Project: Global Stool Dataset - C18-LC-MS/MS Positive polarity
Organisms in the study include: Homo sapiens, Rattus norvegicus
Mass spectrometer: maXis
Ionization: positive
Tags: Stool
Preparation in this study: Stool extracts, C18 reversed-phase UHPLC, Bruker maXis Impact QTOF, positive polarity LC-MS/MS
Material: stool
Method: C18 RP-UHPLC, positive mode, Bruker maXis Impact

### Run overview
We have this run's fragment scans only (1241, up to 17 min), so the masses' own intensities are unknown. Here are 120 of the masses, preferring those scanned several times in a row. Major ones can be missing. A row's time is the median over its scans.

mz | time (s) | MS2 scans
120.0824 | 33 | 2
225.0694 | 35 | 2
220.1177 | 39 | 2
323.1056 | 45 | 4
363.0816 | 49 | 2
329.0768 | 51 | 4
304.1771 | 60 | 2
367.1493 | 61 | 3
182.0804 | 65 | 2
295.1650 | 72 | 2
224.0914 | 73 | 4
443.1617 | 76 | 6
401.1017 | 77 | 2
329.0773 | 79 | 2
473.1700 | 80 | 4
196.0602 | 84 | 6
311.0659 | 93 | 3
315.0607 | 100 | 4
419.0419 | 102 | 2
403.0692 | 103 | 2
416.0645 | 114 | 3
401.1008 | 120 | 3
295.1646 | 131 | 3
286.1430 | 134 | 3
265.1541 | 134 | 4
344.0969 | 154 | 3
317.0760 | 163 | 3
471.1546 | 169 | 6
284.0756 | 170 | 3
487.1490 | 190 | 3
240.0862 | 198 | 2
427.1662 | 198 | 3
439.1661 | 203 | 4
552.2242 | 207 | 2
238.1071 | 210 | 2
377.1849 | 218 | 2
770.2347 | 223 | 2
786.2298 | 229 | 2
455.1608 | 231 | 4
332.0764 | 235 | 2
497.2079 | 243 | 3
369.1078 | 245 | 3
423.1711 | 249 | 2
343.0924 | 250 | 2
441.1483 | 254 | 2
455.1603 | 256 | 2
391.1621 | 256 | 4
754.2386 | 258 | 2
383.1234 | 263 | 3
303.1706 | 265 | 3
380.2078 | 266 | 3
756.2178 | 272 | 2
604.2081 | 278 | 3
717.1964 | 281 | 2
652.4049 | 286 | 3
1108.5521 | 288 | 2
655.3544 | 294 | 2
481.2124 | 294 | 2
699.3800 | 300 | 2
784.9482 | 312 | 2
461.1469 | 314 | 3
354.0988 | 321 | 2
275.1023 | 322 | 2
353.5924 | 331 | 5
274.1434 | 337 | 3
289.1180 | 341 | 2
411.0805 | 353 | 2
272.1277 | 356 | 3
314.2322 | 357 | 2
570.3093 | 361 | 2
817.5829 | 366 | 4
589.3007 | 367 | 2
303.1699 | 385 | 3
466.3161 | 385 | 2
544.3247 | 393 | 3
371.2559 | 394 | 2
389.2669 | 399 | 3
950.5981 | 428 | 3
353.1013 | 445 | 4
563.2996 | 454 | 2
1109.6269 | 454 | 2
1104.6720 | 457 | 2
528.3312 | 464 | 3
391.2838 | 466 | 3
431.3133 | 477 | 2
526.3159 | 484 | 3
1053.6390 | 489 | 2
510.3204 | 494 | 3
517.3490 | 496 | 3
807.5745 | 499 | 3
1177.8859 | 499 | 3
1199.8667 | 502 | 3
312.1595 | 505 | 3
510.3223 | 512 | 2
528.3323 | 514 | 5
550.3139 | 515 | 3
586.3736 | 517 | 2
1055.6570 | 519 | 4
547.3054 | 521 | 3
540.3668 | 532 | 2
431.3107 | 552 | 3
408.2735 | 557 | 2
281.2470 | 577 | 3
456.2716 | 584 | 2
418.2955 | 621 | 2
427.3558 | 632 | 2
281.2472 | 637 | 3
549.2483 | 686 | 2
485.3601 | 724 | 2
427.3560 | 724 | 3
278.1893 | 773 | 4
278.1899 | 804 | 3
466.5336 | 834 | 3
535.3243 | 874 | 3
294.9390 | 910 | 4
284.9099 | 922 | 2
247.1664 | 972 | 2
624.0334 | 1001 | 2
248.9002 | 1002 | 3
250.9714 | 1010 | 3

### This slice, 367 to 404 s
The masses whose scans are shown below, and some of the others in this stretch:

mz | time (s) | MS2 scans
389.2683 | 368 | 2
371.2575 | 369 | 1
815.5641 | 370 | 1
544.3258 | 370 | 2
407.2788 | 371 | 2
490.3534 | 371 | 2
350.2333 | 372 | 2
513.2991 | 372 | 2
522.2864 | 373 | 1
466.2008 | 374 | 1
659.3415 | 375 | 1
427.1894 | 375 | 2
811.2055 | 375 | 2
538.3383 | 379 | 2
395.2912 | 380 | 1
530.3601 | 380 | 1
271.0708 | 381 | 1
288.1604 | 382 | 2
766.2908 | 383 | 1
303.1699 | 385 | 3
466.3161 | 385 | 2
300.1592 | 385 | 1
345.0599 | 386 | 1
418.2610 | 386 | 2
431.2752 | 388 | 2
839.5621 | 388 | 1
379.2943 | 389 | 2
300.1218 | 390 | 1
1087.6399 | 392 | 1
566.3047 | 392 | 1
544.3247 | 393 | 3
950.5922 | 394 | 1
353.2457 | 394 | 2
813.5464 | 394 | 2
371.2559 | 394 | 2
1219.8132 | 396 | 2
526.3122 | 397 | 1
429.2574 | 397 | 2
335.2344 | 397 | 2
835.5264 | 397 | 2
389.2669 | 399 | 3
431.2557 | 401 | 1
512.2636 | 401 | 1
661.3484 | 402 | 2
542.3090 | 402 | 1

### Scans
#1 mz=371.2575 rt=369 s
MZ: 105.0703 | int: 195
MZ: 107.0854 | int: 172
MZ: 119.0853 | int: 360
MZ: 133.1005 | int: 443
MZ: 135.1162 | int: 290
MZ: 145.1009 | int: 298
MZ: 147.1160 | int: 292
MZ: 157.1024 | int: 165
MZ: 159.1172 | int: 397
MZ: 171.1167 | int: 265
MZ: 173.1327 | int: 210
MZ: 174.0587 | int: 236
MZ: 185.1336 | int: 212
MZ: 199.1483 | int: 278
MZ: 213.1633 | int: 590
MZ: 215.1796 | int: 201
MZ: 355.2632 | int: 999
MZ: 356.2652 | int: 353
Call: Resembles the [M+H-2H2O]+ spectrum of 6a,12a-Dihydroxylithocholic acid (CC(CCC(=O)O)C1CCC2C3CC(O)C4CC(O)CCC4(C)C3CC(O)C12C, m/z 373.2737); the precursor differs by -H2. That gives C24H35O3+. Treat the relationship as a lead only.
Assigned peaks: 105.0703 = C8H9+; 107.0854 = C8H11+; 119.0853 = C9H11+; 133.1005 = C10H13+; 135.1162 = C10H15+; 145.1009 = C11H13+; 147.1160 = C11H15+; 159.1172 = C12H15+; 171.1167 = C13H15+; 173.1327 = C13H17+; 199.1483 = C15H19+; 213.1633 = C16H21+; 215.1796 = C16H23+

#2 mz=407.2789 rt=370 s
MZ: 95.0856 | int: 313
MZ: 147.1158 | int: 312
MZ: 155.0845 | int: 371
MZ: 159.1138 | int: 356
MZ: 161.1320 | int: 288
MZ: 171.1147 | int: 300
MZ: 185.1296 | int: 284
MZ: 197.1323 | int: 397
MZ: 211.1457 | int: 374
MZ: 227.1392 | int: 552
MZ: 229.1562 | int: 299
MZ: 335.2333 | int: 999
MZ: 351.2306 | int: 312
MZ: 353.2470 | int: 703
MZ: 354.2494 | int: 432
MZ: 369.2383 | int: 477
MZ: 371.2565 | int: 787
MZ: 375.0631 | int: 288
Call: Ion formula C24H39O5+; adduct and structure open. Some main peaks are unassigned, so the spectrum may be mixed.

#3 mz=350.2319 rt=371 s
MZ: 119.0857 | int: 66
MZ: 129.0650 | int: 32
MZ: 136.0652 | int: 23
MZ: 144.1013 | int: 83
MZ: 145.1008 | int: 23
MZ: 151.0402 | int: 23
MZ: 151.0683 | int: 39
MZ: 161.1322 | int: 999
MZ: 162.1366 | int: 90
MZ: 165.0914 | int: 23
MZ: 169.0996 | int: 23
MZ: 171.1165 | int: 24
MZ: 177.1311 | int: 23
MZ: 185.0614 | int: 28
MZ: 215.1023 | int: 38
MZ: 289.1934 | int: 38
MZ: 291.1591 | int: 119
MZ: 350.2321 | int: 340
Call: Ion formula C20H32NO4+; adduct and structure open.
Assigned peaks: 119.0857 = C9H11+; 144.1013 = C7H14NO2+; 161.1322 = C12H17+; 291.1591 = C17H23O4+; 350.2321 = C20H32NO4+ precursor

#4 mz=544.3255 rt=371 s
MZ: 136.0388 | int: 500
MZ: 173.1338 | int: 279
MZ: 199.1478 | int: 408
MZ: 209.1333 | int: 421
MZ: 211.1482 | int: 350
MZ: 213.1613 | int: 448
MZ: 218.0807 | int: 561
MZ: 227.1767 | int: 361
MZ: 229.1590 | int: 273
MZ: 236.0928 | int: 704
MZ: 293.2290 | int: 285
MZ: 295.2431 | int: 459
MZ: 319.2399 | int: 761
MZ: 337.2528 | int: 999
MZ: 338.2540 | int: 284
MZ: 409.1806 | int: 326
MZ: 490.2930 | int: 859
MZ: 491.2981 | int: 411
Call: Tentative composition C31H46NO7+.

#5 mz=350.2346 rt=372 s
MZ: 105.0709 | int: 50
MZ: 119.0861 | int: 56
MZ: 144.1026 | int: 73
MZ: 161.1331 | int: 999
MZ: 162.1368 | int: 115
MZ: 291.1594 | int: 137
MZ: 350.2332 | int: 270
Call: Mass differences fit C3H9N to 291.1594. Low-mass fragments fit 119.0861 C9H11+.

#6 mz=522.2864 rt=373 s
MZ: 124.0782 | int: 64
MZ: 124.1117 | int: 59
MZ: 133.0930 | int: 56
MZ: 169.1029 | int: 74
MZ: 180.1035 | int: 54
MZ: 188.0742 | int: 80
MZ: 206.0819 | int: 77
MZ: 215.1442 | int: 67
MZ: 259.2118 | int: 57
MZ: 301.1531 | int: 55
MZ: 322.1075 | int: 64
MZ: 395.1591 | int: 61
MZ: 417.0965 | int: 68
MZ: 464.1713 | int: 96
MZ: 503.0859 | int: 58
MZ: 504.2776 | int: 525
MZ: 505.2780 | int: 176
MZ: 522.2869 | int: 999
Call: Low-mass fragments fit 124.1117 C8H14N+.

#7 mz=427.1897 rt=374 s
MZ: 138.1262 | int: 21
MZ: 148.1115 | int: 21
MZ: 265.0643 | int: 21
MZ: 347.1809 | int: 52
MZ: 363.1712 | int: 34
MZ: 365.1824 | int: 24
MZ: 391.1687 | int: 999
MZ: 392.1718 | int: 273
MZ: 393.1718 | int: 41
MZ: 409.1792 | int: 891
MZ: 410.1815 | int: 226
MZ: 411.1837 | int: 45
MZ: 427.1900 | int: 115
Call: Mass differences fit H2O to 409.1792, 2 H2O to 391.1687.

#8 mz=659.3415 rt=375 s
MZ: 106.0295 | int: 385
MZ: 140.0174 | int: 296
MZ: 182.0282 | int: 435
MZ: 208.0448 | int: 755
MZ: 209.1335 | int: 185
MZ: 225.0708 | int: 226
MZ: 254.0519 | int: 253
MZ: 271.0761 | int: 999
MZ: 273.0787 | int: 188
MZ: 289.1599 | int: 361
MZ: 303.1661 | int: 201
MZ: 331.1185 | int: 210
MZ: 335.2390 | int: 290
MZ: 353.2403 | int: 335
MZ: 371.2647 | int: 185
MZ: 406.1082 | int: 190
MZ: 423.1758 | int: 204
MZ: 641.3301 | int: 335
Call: Best formula C38H44F2N4O4 as [M+H]+; not identified further.
Assigned peaks: 106.0295 = C3H5FNO2+; 140.0174 = C6H2F2N2+•; 182.0282 = C8H4F2N2O+•; 208.0448 = C10H6F2N2O+•; 254.0519 = C14H6F2N3+; 303.1661 = C18H21F2N2+; 353.2403 = C20H31F2N2O+; 371.2647 = C18H35N4O4+; 406.1082 = C21H15FN4O4+•; 641.3301 = C38H43F2N4O3+

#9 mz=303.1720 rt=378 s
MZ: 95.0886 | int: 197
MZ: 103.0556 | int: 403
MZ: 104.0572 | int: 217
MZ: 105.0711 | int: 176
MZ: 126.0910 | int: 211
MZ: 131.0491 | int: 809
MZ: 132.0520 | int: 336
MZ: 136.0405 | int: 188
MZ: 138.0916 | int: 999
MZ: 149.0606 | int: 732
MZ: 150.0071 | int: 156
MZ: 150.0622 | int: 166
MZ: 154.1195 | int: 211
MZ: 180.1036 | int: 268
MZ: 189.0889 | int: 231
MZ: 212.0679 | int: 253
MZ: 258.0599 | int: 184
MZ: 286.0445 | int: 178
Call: Tentative composition C17H23N2O3+. This scan alone may not settle the call.

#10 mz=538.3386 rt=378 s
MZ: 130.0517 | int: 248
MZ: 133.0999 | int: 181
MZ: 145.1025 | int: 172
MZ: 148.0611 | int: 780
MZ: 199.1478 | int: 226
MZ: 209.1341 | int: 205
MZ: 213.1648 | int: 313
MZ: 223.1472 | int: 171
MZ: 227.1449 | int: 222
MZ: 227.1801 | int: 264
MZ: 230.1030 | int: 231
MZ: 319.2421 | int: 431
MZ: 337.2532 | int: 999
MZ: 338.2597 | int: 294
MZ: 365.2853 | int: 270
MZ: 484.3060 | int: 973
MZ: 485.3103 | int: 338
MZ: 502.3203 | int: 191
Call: Ion formula C29H48NO8+; adduct and structure open. This scan alone may not settle the call.

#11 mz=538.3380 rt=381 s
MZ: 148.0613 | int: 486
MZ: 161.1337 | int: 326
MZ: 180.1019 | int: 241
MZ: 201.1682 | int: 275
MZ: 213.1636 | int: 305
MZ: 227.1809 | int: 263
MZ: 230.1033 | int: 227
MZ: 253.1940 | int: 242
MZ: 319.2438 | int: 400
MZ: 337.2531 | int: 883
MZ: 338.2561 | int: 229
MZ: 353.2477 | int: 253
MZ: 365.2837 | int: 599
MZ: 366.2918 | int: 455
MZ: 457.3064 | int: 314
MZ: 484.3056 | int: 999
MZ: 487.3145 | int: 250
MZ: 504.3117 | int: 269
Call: [M+H]+ of C29H47NO8; probably Glu-CA, CC(CCC(=O)NC(CCC(=O)O)C(=O)O)C1CCC2C3C(O)CC4CC(O)CCC4(C)C3CC(O)C12C or a near isomer.

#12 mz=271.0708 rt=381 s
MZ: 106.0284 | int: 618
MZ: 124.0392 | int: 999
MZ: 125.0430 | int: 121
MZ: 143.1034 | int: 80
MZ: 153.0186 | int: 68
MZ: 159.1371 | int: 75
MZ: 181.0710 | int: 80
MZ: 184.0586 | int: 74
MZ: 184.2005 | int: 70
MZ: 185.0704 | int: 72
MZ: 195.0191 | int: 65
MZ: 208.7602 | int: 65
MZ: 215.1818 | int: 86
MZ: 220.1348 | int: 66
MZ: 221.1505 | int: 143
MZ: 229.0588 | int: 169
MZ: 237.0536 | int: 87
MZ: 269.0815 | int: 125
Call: C14H11N2O4+; most likely C14H10N2O4 as [M+H]+. No structure assigned.
Assigned peaks: 106.0284 = C6H4NO+; 124.0392 = C6H6NO2+; 153.0186 = C7H5O4+; 185.0704 = C11H9N2O+

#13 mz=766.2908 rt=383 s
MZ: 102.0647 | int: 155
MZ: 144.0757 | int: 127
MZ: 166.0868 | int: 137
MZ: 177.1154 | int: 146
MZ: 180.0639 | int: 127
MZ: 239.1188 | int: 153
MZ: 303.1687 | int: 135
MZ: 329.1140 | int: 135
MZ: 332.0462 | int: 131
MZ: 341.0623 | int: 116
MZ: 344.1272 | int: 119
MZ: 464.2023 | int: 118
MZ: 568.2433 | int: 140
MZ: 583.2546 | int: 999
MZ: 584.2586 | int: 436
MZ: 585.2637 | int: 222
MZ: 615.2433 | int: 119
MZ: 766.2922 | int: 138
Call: Low-mass fragments fit 166.0868 C9H12NO2+, 144.0757 C5H10N3O2+.

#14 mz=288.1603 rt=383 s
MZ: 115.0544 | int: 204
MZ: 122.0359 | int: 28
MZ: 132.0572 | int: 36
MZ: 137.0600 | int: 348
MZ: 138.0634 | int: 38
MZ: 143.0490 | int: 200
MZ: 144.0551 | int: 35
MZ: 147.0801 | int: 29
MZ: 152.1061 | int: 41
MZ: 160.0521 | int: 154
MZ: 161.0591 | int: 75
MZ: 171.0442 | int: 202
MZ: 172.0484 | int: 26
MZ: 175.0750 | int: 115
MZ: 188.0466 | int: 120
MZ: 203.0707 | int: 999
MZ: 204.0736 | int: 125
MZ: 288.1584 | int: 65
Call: Ion formula C17H22NO3+; adduct and structure open. Likely class: Phenols.
Assigned peaks: 115.0544 = C9H7+; 137.0600 = C8H9O2+; 143.0490 = C10H7O+; 152.1061 = C9H14NO+; 160.0521 = C10H8O2+•; 161.0591 = C10H9O2+; 171.0442 = C11H7O2+; 175.0750 = C11H11O2+; 188.0466 = C11H8O3+•; 203.0707 = C12H11O3+; 288.1584 = C17H22NO3+ precursor

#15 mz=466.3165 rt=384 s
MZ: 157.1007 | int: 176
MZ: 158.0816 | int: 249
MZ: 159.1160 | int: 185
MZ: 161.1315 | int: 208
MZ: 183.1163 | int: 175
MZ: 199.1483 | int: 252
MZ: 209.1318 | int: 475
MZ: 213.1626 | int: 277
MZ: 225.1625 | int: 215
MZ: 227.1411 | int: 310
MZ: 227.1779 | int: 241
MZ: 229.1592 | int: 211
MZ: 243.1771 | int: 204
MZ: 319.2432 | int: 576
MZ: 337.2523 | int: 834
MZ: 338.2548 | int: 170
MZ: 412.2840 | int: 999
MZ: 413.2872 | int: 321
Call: Likely glycocholic acid, CC(CCC(=O)NCC(=O)O)C1CCC2C3C(O)CC4CC(O)CCC4(C)C3CC(O)C12C (C26H43NO6, [M+H]+).
Assigned peaks: 157.1007 = C12H13+; 158.0816 = C7H12NO3+; 159.1160 = C12H15+; 161.1315 = C12H17+; 183.1163 = C14H15+; 199.1483 = C15H19+; 209.1318 = C16H17+; 213.1626 = C16H21+; 225.1625 = C17H21+; 227.1411 = C16H19O+; 227.1779 = C17H23+; 229.1592 = C16H21O+; 337.2523 = C24H33O+; 412.2840 = C26H38NO3+
Ranked candidates for C26H43NO6 [M+H]+: glycocholic acid, CC(CCC(=O)NCC(=O)O)C1CCC2C3C(O)CC4CC(O)CCC4(C)C3CC(O)C12C, p=0.87; something else, p=0.13

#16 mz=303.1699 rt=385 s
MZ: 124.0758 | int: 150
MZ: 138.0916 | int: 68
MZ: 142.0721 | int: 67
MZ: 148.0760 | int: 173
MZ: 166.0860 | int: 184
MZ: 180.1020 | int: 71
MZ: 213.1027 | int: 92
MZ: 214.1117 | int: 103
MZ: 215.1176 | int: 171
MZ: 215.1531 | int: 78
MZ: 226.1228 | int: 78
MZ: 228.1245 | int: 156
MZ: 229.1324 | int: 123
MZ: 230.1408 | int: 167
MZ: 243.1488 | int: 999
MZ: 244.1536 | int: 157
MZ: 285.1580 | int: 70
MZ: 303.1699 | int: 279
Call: Tentatively CCC1=C(C)C(=O)NC1=Cc1[nH]c(C)c(CCC(=O)O)c1C or a related isomer (C17H22N2O3, [M+H]+). Likely class: Tetrapyrroles and derivatives.
Assigned peaks: 124.0758 = C7H10NO+; 138.0916 = C8H12NO+; 148.0760 = C9H10NO+; 166.0860 = C9H12NO2+; 180.1020 = C10H14NO2+; 213.1027 = C13H13N2O+; 215.1176 = C13H15N2O+; 215.1531 = C14H19N2+; 226.1228 = C15H16NO+; 228.1245 = C14H16N2O+•; 229.1324 = C14H17N2O+; 230.1408 = C14H18N2O+•; 243.1488 = C15H19N2O+; 285.1580 = C17H21N2O2+; 303.1699 = C17H23N2O3+ precursor
Ranked candidates for C17H22N2O3 [M+H]+: CCC1=C(C)C(=O)NC1=Cc1[nH]c(C)c(CCC(=O)O)c1C, p=0.20; CCC1=C(CC)C(=Cc2[nH]cc(CCC(=O)O)c2C)NC1=O, p=0.04; CCC1=C(C)C(=O)NC1=Cc1cc(C)c(CCCC(=O)O)[nH]1, p=0.03; something else, p=0.73

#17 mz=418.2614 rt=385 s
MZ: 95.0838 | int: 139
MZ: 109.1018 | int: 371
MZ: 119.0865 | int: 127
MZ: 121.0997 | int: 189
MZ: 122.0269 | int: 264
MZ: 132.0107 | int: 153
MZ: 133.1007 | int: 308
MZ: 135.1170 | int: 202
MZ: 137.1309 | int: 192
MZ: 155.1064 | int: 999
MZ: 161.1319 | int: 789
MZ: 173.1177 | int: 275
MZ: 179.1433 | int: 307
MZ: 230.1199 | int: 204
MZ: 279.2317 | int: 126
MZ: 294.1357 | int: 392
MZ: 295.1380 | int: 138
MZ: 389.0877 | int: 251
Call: C21H40NO5S+; most likely C21H39NO5S as [M+H]+. No structure assigned.
Assigned peaks: 109.1018 = C8H13+; 122.0269 = C3H8NO2S+; 132.0107 = C4H6NO2S+; 133.1007 = C10H13+; 135.1170 = C10H15+; 155.1064 = C9H15O2+; 161.1319 = C12H17+; 173.1177 = C9H17O3+; 179.1433 = C12H19O+; 230.1199 = C11H20NO2S+; 279.2317 = C18H31O2+; 294.1357 = C12H24NO5S+

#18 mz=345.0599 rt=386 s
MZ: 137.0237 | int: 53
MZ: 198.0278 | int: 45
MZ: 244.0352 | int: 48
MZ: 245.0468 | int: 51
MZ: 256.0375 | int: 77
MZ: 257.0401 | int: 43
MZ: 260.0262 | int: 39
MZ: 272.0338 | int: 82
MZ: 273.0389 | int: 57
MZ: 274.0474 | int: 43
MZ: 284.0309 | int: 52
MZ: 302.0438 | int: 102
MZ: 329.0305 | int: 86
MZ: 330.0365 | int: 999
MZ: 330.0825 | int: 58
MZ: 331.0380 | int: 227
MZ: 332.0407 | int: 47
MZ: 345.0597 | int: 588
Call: No confident match or formula.

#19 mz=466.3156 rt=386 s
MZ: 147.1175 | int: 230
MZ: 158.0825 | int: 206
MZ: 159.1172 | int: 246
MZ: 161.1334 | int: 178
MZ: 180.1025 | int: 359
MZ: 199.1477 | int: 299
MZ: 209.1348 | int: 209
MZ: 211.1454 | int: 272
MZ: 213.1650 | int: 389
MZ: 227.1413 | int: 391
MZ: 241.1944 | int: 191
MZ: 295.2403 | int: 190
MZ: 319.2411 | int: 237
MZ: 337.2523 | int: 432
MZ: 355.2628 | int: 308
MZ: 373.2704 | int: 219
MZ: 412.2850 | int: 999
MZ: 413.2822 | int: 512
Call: Ion formula C26H44NO6+; adduct and structure open. This scan alone may not settle the call.

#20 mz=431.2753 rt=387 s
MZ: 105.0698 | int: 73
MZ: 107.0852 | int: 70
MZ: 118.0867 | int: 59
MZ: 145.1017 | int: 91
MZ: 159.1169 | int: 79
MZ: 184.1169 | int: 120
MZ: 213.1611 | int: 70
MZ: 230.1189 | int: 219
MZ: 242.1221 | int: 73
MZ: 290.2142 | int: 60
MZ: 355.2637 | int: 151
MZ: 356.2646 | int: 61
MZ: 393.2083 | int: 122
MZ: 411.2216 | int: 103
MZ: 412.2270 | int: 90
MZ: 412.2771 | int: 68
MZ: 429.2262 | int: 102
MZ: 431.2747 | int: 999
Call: Tentative composition C24H40NaO5+. This ion alone may not settle the call.

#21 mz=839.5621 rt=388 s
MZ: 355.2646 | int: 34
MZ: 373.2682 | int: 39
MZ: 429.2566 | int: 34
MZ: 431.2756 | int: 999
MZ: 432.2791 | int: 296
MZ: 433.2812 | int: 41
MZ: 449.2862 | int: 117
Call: Ion formula C48H80NaO10+; adduct and structure open. Likely class: Steroids and steroid derivatives.

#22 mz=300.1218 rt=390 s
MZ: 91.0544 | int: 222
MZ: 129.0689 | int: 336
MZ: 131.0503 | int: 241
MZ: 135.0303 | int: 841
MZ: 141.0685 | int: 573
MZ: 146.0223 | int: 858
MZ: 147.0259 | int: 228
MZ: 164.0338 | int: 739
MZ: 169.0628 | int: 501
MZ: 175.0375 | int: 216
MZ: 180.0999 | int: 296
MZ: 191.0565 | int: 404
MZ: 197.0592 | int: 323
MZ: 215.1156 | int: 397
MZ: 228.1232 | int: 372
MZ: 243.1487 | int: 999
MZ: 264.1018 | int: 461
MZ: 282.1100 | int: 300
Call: Mass differences fit H2O to 282.1100. Low-mass fragments fit 129.0689 C10H9+, 91.0544 C7H7+. Commonly read as 91.0544 (benzyl or tropylium), though other structures fit.

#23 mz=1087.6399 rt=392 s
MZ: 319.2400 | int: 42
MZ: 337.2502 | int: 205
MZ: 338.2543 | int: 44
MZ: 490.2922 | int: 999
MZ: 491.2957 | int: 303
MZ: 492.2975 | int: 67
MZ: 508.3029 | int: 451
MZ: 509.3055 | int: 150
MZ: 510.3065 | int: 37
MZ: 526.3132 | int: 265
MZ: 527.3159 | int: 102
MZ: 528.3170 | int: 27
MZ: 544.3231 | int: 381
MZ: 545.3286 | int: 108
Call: Ion formula C62H91N2O14+; adduct and structure open. Likely class: Steroids and steroid derivatives.
Assigned peaks: 319.2400 = C24H31+; 337.2502 = C24H33O+; 490.2922 = C31H40NO4+; 508.3029 = C31H42NO5+
Ranked candidates for C31H45NO7 [2M+H]+: CC(CCC(=O)Nc1ccc(O)c(C(=O)O)c1)C1CCC2C3C(O)CC4CC(O)CCC4(C)C3CC(O)C12C (in silico), p=0.18; something else, p=0.82

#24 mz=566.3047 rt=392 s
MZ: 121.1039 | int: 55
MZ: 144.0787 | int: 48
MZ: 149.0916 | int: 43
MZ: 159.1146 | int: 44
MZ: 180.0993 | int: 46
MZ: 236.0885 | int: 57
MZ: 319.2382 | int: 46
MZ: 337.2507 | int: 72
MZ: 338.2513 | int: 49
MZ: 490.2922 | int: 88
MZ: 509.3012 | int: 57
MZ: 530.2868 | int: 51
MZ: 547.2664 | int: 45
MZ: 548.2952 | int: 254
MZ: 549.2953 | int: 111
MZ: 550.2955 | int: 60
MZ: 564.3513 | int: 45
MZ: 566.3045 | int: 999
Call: C31H45NNaO7+; most likely C31H45NO7 as [M+Na]+. No structure assigned. This ion alone may not settle the call.
Assigned peaks: 144.0787 = C8H11NNa+; 180.0993 = C8H15NNaO2+; 236.0885 = C10H15NNaO4+; 338.2513 = C16H36NO6+; 548.2952 = C31H43NNaO6+; 566.3045 = C31H45NNaO7+ precursor

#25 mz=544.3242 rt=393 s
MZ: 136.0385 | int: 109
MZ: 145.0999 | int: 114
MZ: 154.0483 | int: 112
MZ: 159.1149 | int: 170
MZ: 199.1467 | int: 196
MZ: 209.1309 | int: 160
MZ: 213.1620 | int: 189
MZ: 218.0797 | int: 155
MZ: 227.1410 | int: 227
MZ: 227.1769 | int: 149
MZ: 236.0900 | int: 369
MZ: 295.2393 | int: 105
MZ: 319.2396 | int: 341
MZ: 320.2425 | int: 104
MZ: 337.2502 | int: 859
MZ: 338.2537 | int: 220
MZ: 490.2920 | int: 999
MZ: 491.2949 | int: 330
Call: Appears at about the same time as scan 24, and together they fit one molecule, C31H45NO7, as [M+Na]+ there and [M+H]+ here. The ion is then C31H46NO7+.
Assigned peaks: 145.0999 = C11H13+; 199.1467 = C15H19+; 209.1309 = C16H17+; 213.1620 = C16H21+; 236.0900 = C12H14NO4+; 319.2396 = C24H31+; 337.2502 = C24H33O+; 490.2920 = C31H40NO4+

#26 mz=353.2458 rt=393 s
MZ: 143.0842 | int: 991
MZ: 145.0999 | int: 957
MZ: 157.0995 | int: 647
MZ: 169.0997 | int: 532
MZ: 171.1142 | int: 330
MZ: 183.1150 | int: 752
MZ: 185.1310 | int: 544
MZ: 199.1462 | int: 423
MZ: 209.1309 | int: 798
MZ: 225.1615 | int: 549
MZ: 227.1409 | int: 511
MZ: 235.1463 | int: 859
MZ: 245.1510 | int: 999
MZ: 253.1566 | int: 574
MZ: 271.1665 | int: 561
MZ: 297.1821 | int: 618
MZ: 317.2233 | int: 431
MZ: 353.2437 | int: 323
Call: Tentative composition C24H33O2+. Possibly formed in the source.

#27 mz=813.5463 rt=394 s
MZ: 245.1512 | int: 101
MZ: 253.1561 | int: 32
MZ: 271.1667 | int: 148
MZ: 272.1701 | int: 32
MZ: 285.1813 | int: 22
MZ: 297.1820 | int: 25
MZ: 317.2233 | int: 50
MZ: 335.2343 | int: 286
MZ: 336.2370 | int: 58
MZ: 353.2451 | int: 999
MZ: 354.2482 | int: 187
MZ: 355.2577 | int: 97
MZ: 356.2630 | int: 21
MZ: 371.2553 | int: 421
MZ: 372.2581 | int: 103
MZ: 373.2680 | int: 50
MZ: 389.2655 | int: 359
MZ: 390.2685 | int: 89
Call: Ion formula C48H77O10+; adduct and structure open.
Assigned peaks: 335.2343 = C24H31O+; 353.2451 = C24H33O2+; 371.2553 = C24H35O3+; 389.2655 = C24H37O4+

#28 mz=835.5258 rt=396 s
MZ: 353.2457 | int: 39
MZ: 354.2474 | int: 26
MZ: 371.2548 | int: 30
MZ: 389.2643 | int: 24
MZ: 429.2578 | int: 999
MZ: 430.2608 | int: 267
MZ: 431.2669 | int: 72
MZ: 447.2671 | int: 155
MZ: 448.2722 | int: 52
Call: Ion formula C48H76NaO10+; adduct and structure open. Likely class: Steroids and steroid derivatives.

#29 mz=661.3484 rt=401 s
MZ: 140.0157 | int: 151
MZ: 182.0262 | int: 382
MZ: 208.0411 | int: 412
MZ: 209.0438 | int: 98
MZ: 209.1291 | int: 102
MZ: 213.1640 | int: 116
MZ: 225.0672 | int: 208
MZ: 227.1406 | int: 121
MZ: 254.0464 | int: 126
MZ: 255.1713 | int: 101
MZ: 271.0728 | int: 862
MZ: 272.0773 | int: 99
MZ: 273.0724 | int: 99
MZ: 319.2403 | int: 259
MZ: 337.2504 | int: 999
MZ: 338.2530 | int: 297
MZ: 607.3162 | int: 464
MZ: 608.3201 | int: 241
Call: C35H53N2O8S+; most likely C35H52N2O8S as [M+H]+. No structure assigned.
Assigned peaks: 140.0157 = C6H6NOS+; 182.0262 = C8H8NO2S+; 208.0411 = C10H10NO2S+; 209.1291 = C11H17N2O2+; 213.1640 = C16H21+; 254.0464 = C11H12NO4S+; 271.0728 = C11H15N2O4S+; 608.3201 = C32H50NO8S+
Ranked candidates for C35H52N2O8S [M+H]+: CC(=O)Nc1ccc(O)c(SCC(NC(=O)CCC(C)C2CCC3C4C(O)CC5CC(O)CCC5(C)C4CC(O)C23C)C(=O)O)c1 (in silico), p=0.22; something else, p=0.78

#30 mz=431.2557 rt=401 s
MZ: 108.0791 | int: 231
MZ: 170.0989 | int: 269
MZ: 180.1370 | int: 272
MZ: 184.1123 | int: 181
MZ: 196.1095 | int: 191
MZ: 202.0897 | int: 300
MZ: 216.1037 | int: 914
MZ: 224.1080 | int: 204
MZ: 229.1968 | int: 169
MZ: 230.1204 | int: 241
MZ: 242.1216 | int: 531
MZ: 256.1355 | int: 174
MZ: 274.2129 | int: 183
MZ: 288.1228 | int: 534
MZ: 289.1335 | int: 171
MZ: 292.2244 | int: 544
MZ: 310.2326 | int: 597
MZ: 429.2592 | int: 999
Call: Unknown.

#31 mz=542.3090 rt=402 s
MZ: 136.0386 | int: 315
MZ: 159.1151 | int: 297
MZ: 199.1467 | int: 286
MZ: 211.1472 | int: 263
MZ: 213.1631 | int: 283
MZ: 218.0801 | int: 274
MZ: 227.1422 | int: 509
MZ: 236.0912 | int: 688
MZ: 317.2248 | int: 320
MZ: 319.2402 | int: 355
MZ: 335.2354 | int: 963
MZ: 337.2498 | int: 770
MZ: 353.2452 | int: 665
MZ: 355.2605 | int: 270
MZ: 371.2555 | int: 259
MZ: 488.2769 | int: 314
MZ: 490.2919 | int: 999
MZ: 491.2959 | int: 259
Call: Mass differences fit 3 H2O to 488.2769. Formula candidates: C24H49NO10P+, score 0.25; C31H44NO7+, score 0.18.

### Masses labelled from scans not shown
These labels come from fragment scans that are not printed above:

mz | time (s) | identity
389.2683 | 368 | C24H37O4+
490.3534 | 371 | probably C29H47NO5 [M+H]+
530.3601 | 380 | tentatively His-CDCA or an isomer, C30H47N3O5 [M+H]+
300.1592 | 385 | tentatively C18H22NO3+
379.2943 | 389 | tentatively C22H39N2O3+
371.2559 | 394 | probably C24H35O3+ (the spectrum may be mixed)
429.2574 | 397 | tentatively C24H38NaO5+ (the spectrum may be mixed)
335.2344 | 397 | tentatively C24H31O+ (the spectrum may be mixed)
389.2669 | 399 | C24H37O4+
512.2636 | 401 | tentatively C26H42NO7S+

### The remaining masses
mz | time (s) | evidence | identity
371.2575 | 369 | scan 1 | C24H35O3+
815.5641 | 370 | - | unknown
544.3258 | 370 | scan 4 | tentatively C31H46NO7+
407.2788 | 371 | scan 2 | probably C24H39O5+ (the spectrum may be mixed)
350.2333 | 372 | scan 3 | C20H32NO4+
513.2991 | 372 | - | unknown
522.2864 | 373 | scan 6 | unknown
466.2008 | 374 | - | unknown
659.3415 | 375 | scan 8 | probably C38H44F2N4O4 [M+H]+
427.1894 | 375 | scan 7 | unknown
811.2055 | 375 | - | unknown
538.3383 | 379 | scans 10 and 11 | likely Glu-CA or an isomer, C29H47NO8 [M+H]+
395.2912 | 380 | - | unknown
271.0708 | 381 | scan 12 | probably C14H10N2O4 [M+H]+
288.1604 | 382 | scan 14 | C17H22NO3+
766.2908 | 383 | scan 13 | unknown
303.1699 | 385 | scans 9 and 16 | tentatively CCC1=C(C)C(=O)NC1=Cc1[nH]c(C)c(CCC(=O)O)c1C or an isomer, C17H22N2O3 [M+H]+
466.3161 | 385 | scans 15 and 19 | likely glycocholic acid, C26H43NO6 [M+H]+
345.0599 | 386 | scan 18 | unknown
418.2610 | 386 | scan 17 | probably C21H39NO5S [M+H]+
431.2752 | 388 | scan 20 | tentatively C24H40NaO5+
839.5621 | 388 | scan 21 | C48H80NaO10+
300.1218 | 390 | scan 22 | unknown
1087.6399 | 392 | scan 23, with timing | probably [2M+H]+ of the molecule that gives 544.3247 (C31H45NO7)
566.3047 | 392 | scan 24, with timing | probably [M+Na]+ of the molecule that gives 544.3247 (C31H45NO7)
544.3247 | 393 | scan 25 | probably C31H45NO7 [M+H]+
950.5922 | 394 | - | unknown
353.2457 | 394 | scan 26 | tentatively C24H33O2+
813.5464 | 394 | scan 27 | C48H77O10+
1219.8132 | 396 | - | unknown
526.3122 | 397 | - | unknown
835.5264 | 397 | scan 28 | C48H76NaO10+
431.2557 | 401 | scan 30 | unknown
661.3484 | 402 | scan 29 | probably C35H52N2O8S [M+H]+
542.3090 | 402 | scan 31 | unknown

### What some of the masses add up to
- At 393 s, 3 masses probably come from one molecule, C31H45NO7: 544.3247 [M+H]+, 566.3047 [M+Na]+ and 1087.6399 [2M+H]+.